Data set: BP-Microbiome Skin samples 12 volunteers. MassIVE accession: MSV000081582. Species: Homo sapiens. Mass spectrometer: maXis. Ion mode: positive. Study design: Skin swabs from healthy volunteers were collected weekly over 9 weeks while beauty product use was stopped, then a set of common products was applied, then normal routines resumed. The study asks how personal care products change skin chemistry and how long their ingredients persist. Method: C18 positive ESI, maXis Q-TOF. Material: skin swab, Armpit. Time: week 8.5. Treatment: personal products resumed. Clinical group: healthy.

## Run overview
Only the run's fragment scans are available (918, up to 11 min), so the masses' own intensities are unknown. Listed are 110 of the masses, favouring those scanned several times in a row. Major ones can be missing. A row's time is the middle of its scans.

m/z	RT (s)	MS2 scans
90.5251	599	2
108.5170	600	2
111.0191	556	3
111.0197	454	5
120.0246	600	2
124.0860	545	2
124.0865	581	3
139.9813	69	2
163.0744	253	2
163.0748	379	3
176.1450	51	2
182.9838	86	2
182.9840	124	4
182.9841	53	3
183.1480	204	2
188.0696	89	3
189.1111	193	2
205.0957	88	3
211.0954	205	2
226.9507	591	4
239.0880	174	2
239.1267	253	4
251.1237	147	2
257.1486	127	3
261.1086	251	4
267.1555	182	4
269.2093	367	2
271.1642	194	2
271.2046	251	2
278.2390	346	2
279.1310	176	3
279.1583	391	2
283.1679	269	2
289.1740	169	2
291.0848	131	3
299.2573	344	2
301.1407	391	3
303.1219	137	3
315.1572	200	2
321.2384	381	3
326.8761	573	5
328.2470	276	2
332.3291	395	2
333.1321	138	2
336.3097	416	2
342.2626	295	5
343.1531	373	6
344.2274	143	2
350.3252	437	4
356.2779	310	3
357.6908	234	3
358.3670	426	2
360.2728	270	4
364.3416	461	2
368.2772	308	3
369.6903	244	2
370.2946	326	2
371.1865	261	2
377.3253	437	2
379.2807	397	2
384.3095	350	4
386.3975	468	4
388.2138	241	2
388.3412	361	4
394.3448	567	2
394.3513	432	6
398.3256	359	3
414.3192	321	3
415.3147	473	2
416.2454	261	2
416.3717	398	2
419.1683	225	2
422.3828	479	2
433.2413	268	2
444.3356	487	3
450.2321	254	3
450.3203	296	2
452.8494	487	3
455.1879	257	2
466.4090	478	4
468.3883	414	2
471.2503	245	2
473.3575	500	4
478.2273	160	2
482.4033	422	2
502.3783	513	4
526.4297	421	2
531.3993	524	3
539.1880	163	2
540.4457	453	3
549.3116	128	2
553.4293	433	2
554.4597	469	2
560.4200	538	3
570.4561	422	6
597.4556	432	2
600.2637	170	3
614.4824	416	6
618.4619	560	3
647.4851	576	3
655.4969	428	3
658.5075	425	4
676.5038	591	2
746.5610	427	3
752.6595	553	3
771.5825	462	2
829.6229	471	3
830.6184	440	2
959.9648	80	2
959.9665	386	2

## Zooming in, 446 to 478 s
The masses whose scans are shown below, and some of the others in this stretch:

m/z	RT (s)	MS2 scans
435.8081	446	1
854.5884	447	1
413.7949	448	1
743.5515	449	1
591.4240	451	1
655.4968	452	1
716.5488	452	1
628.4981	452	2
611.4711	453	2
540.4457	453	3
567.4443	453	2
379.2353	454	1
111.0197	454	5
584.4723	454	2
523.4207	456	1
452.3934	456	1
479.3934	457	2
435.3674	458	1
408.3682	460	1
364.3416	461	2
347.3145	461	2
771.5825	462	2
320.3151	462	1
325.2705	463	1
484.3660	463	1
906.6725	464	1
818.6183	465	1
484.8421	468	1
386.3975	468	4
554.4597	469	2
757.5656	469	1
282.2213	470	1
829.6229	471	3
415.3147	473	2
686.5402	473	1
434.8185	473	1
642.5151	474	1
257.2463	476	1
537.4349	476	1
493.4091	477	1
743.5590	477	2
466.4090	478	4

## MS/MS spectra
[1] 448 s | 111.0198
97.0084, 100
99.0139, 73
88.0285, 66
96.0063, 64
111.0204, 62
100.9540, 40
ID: Ion formula probably C2H8O3P+. This scan alone may not settle the call. Some main peaks are unassigned, so the spectrum may be mixed.

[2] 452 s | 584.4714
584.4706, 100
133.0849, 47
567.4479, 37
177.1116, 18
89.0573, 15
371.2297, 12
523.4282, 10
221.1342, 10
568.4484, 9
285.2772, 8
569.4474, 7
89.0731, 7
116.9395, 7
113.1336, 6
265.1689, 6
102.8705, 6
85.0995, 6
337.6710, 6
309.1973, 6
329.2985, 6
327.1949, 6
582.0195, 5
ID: [M+NH4]+ of C30H62O9; probably CCCCCCCCCCCCCCOCCOCCOCCOCCOCCOCCOCCOCCO or a near isomer. Estimated probability 0.71.
Peak formulas, by exact mass: 584.4706 C30H66NO9+ precursor | 567.4479 C30H63O9+ | 371.2297 C16H35O9+ | 285.2772 C18H37O2+ | 221.1342 C17H17+ | 177.1116 C8H17O4+ | 133.0849 C6H13O3+ | 113.1336 C8H17+

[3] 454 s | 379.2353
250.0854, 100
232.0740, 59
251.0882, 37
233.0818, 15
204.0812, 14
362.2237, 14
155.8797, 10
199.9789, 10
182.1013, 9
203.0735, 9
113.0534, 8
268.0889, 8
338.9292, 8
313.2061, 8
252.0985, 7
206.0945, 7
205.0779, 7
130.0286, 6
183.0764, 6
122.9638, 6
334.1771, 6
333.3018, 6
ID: Tentatively Octocrylene, CCCCC(CC)COC(=O)C(C#N)=C(c1ccccc1)c1ccccc1 (C24H27NO2, [M+NH4]+). Some main peaks are unassigned, so the spectrum may be mixed.

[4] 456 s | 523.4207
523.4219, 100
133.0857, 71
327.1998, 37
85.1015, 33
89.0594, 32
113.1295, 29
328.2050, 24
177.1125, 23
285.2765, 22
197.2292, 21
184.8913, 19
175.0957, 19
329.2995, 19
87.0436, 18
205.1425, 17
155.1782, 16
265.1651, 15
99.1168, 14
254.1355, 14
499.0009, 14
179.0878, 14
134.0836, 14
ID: Ion formula probably C28H59O8+.

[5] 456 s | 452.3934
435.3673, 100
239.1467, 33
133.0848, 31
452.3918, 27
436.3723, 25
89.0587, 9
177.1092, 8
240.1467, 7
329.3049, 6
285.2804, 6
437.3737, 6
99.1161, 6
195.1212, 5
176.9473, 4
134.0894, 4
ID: [M+NH4]+ of C24H50O6; a weak lead is CCCCCCCCCCCCCCOCCOCCOCCOCCOCCO or something close to it. Estimated probability 0.50.
Peak formulas, by exact mass: 452.3918 C24H54NO6+ precursor | 435.3673 C24H51O6+ | 239.1467 C10H23O6+ | 195.1212 C8H19O5+ | 99.1161 C7H15+

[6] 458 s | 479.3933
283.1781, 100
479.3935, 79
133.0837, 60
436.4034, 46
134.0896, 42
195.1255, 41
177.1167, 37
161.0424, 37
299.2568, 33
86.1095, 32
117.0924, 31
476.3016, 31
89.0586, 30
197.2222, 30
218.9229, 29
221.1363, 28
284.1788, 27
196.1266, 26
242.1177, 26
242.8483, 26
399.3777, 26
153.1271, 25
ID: Ion formula probably C26H55O7+. Some main peaks are unassigned, so the spectrum may be mixed.

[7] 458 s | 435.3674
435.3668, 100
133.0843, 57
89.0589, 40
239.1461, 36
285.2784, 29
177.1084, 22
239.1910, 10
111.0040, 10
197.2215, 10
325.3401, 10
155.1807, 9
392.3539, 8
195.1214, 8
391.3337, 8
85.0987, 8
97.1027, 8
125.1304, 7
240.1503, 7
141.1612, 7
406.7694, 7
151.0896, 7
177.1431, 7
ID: Comes out with scan 5, and together they fit one molecule, C24H50O6, as [M+NH4]+ there and [M+H]+ here. That would make the ion C24H51O6+.

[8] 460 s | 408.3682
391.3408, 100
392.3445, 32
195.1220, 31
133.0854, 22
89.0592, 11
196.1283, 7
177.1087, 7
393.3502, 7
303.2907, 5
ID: Ion C22H50NO5+, likely [M+NH4]+ of C22H46O5; structure open. This scan alone may not settle the call. Estimated probability 0.70.
Candidates for C22H46O5 [M+NH4]+, with the chance of each: 2-[2-[2-(2-tetradecoxyethoxy)ethoxy]ethoxy]ethanol, CCCCCCCCCCCCCCOCCOCCOCCOCCO 24% | other 76%
Peak formulas, by exact mass: 391.3408 C22H47O5+ | 303.2907 C18H39O3+ | 195.1220 C8H19O5+

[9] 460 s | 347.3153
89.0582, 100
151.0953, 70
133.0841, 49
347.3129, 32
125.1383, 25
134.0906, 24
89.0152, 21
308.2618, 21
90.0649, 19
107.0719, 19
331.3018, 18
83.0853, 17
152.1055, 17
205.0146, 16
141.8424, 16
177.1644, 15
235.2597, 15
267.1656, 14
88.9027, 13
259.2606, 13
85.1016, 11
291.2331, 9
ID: Ion C20H43O4+, likely [M+H]+ of C20H42O4; structure open. Some main peaks are unassigned, so the spectrum may be mixed.

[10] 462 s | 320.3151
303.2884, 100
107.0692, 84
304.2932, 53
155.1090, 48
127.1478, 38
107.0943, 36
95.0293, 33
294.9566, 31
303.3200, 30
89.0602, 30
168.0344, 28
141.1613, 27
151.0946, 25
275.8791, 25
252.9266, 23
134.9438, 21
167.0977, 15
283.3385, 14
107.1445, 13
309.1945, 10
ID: Composition C18H42NO3+; not identified further. This scan alone may not settle the call. Some main peaks are unassigned, so the spectrum may be mixed.

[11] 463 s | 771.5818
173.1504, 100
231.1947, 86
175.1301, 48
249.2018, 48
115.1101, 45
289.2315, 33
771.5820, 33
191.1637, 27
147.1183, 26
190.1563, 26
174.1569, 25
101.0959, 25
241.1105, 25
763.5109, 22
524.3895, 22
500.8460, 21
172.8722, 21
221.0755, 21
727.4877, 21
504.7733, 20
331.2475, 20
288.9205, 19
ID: Composition C40H83O13+; not identified further. This scan alone may not settle the call. Some main peaks are unassigned, so the spectrum may be mixed.

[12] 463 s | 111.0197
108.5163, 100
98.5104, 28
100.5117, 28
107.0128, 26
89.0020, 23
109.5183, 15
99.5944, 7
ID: Ion formula probably C2H8O3P+. This scan alone may not settle the call. Some main peaks are unassigned, so the spectrum may be mixed.

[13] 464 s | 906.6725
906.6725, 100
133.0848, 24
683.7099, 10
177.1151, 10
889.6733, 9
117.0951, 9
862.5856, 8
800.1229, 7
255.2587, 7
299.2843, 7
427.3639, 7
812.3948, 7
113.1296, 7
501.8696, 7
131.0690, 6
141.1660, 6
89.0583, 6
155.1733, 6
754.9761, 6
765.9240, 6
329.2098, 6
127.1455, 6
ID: Fragments with one fitting formula: 89.0583 C4H9O2+. No formula scored well. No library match.

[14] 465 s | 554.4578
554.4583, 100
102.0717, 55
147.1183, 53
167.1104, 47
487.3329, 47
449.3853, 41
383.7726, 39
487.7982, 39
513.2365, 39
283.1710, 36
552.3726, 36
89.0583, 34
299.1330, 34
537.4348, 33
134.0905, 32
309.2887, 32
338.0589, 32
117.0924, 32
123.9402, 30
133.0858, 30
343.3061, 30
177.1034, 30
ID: Ion formula probably C29H64NO8+. This scan alone may not settle the call. Some main peaks are unassigned, so the spectrum may be mixed.

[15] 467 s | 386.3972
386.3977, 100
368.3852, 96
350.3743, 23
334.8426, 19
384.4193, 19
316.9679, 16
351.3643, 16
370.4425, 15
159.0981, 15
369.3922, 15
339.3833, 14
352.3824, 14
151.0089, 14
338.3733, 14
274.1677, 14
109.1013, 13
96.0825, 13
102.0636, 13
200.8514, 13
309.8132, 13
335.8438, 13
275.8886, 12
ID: Ion formula probably C24H52NO2+. This scan alone may not settle the call.

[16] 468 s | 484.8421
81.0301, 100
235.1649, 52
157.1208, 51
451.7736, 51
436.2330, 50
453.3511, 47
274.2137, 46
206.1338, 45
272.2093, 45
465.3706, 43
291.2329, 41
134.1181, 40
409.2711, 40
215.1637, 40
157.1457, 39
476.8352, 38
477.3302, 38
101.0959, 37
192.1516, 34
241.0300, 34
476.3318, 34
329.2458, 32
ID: Fragments with one fitting formula: 134.1181 C6H16NO2+. No formula scored well. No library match.

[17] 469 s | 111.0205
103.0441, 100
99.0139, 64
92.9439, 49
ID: Ion formula probably C2H8O3P+. Some main peaks are unassigned, so the spectrum may be mixed.

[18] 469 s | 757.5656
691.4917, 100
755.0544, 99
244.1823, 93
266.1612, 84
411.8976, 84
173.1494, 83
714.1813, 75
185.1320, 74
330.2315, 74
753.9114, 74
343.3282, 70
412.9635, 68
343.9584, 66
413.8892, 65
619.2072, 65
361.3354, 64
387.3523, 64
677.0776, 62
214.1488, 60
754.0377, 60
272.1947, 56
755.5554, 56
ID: Ion formula probably C39H81O13+. Another ion of the same compound would help confirm this. Some main peaks are unassigned, so the spectrum may be mixed.

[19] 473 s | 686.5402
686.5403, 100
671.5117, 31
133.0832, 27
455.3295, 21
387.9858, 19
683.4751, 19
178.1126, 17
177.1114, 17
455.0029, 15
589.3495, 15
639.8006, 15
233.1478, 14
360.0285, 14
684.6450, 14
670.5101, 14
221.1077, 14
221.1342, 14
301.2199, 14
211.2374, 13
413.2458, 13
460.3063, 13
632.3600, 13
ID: Ion formula probably C35H76NO11+. This scan alone may not settle the call. Some main peaks are unassigned, so the spectrum may be mixed.

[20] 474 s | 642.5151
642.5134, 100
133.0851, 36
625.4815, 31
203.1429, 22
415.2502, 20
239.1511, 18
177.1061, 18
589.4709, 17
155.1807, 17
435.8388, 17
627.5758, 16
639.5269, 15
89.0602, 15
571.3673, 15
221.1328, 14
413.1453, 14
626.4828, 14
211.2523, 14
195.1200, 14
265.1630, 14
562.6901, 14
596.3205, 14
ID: Ion formula probably C33H72NO10+. This scan alone may not settle the call.

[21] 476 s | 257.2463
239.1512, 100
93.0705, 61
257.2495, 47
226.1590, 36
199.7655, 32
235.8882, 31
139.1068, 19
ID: Composition C16H33O2+; not identified further. This scan alone may not settle the call. Some main peaks are unassigned, so the spectrum may be mixed.

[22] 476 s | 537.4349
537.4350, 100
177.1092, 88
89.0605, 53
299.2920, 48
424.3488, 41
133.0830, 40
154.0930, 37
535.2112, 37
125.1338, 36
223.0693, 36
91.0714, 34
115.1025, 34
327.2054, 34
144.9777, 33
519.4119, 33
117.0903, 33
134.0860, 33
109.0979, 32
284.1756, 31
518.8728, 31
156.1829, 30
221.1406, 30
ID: Composition C29H61O8+; not identified further. This scan alone may not settle the call. Some main peaks are unassigned, so the spectrum may be mixed.

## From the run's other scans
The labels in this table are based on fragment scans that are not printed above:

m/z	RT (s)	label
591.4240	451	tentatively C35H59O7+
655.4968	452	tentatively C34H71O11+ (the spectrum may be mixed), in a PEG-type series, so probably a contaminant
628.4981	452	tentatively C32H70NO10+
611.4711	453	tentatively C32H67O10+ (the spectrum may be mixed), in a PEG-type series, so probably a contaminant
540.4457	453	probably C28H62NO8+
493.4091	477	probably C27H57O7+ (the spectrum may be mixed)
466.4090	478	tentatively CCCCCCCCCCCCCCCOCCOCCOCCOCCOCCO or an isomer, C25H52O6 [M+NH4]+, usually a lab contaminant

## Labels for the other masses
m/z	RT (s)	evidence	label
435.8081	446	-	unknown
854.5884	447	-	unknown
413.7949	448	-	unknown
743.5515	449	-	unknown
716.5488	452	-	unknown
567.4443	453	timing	probably [M+H]+ of the molecule that gives 584.4723 (likely CCCCCCCCCCCCCCOCCOCCOCCOCCOCCOCCOCCOCCO or an isomer), usually a lab contaminant
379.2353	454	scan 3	tentatively Octocrylene, C24H27NO2 [M+NH4]+ (the spectrum may be mixed), usually a lab contaminant
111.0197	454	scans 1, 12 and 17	tentatively C2H8O3P+ (the spectrum may be mixed)
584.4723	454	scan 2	likely CCCCCCCCCCCCCCOCCOCCOCCOCCOCCOCCOCCOCCO or an isomer, C30H62O9 [M+NH4]+, usually a lab contaminant
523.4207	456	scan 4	tentatively C28H59O8+, in a PEG-type series, so probably a contaminant
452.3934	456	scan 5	tentatively CCCCCCCCCCCCCCOCCOCCOCCOCCOCCO or an isomer, C24H50O6 [M+NH4]+, usually a lab contaminant
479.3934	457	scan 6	tentatively C26H55O7+ (the spectrum may be mixed), in a PEG-type series, so probably a contaminant
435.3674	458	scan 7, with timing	probably [M+H]+ of the molecule that gives 452.3934 (tentatively CCCCCCCCCCCCCCOCCOCCOCCOCCOCCO or an isomer), usually a lab contaminant
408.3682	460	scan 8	probably C22H46O5 [M+NH4]+
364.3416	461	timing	probably [M+NH4]+ of the molecule that gives 347.3145 (C20H42O4)
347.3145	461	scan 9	probably C20H42O4 [M+H]+ (the spectrum may be mixed)
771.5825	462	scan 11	probably C40H83O13+ (the spectrum may be mixed)
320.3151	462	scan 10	probably C18H42NO3+ (the spectrum may be mixed)
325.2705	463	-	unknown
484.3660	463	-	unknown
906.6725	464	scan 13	unknown
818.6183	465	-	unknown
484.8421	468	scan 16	unknown
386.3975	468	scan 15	tentatively C24H52NO2+
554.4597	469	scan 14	tentatively C29H64NO8+ (the spectrum may be mixed)
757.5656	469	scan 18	tentatively C39H81O13+ (the spectrum may be mixed)
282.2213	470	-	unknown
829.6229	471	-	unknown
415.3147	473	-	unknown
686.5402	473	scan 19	tentatively C35H76NO11+ (the spectrum may be mixed)
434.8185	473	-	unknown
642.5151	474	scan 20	tentatively C33H72NO10+
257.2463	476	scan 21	probably C16H33O2+ (the spectrum may be mixed)
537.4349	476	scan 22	probably C29H61O8+ (the spectrum may be mixed)
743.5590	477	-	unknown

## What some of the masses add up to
- At 454 s, 2 masses probably come from one molecule, likely CCCCCCCCCCCCCCOCCOCCOCCOCCOCCOCCOCCOCCO or an isomer (C30H62O9), usually a lab contaminant: 584.4723 [M+NH4]+ and 567.4443 [M+H]+.
- At 456 s, 2 masses probably come from one molecule, tentatively CCCCCCCCCCCCCCOCCOCCOCCOCCOCCO or an isomer (C24H50O6), usually a lab contaminant: 452.3934 [M+NH4]+ and 435.3674 [M+H]+.
- At 461 s, 2 masses probably come from one molecule, C20H42O4: 347.3145 [M+H]+ and 364.3416 [M+NH4]+.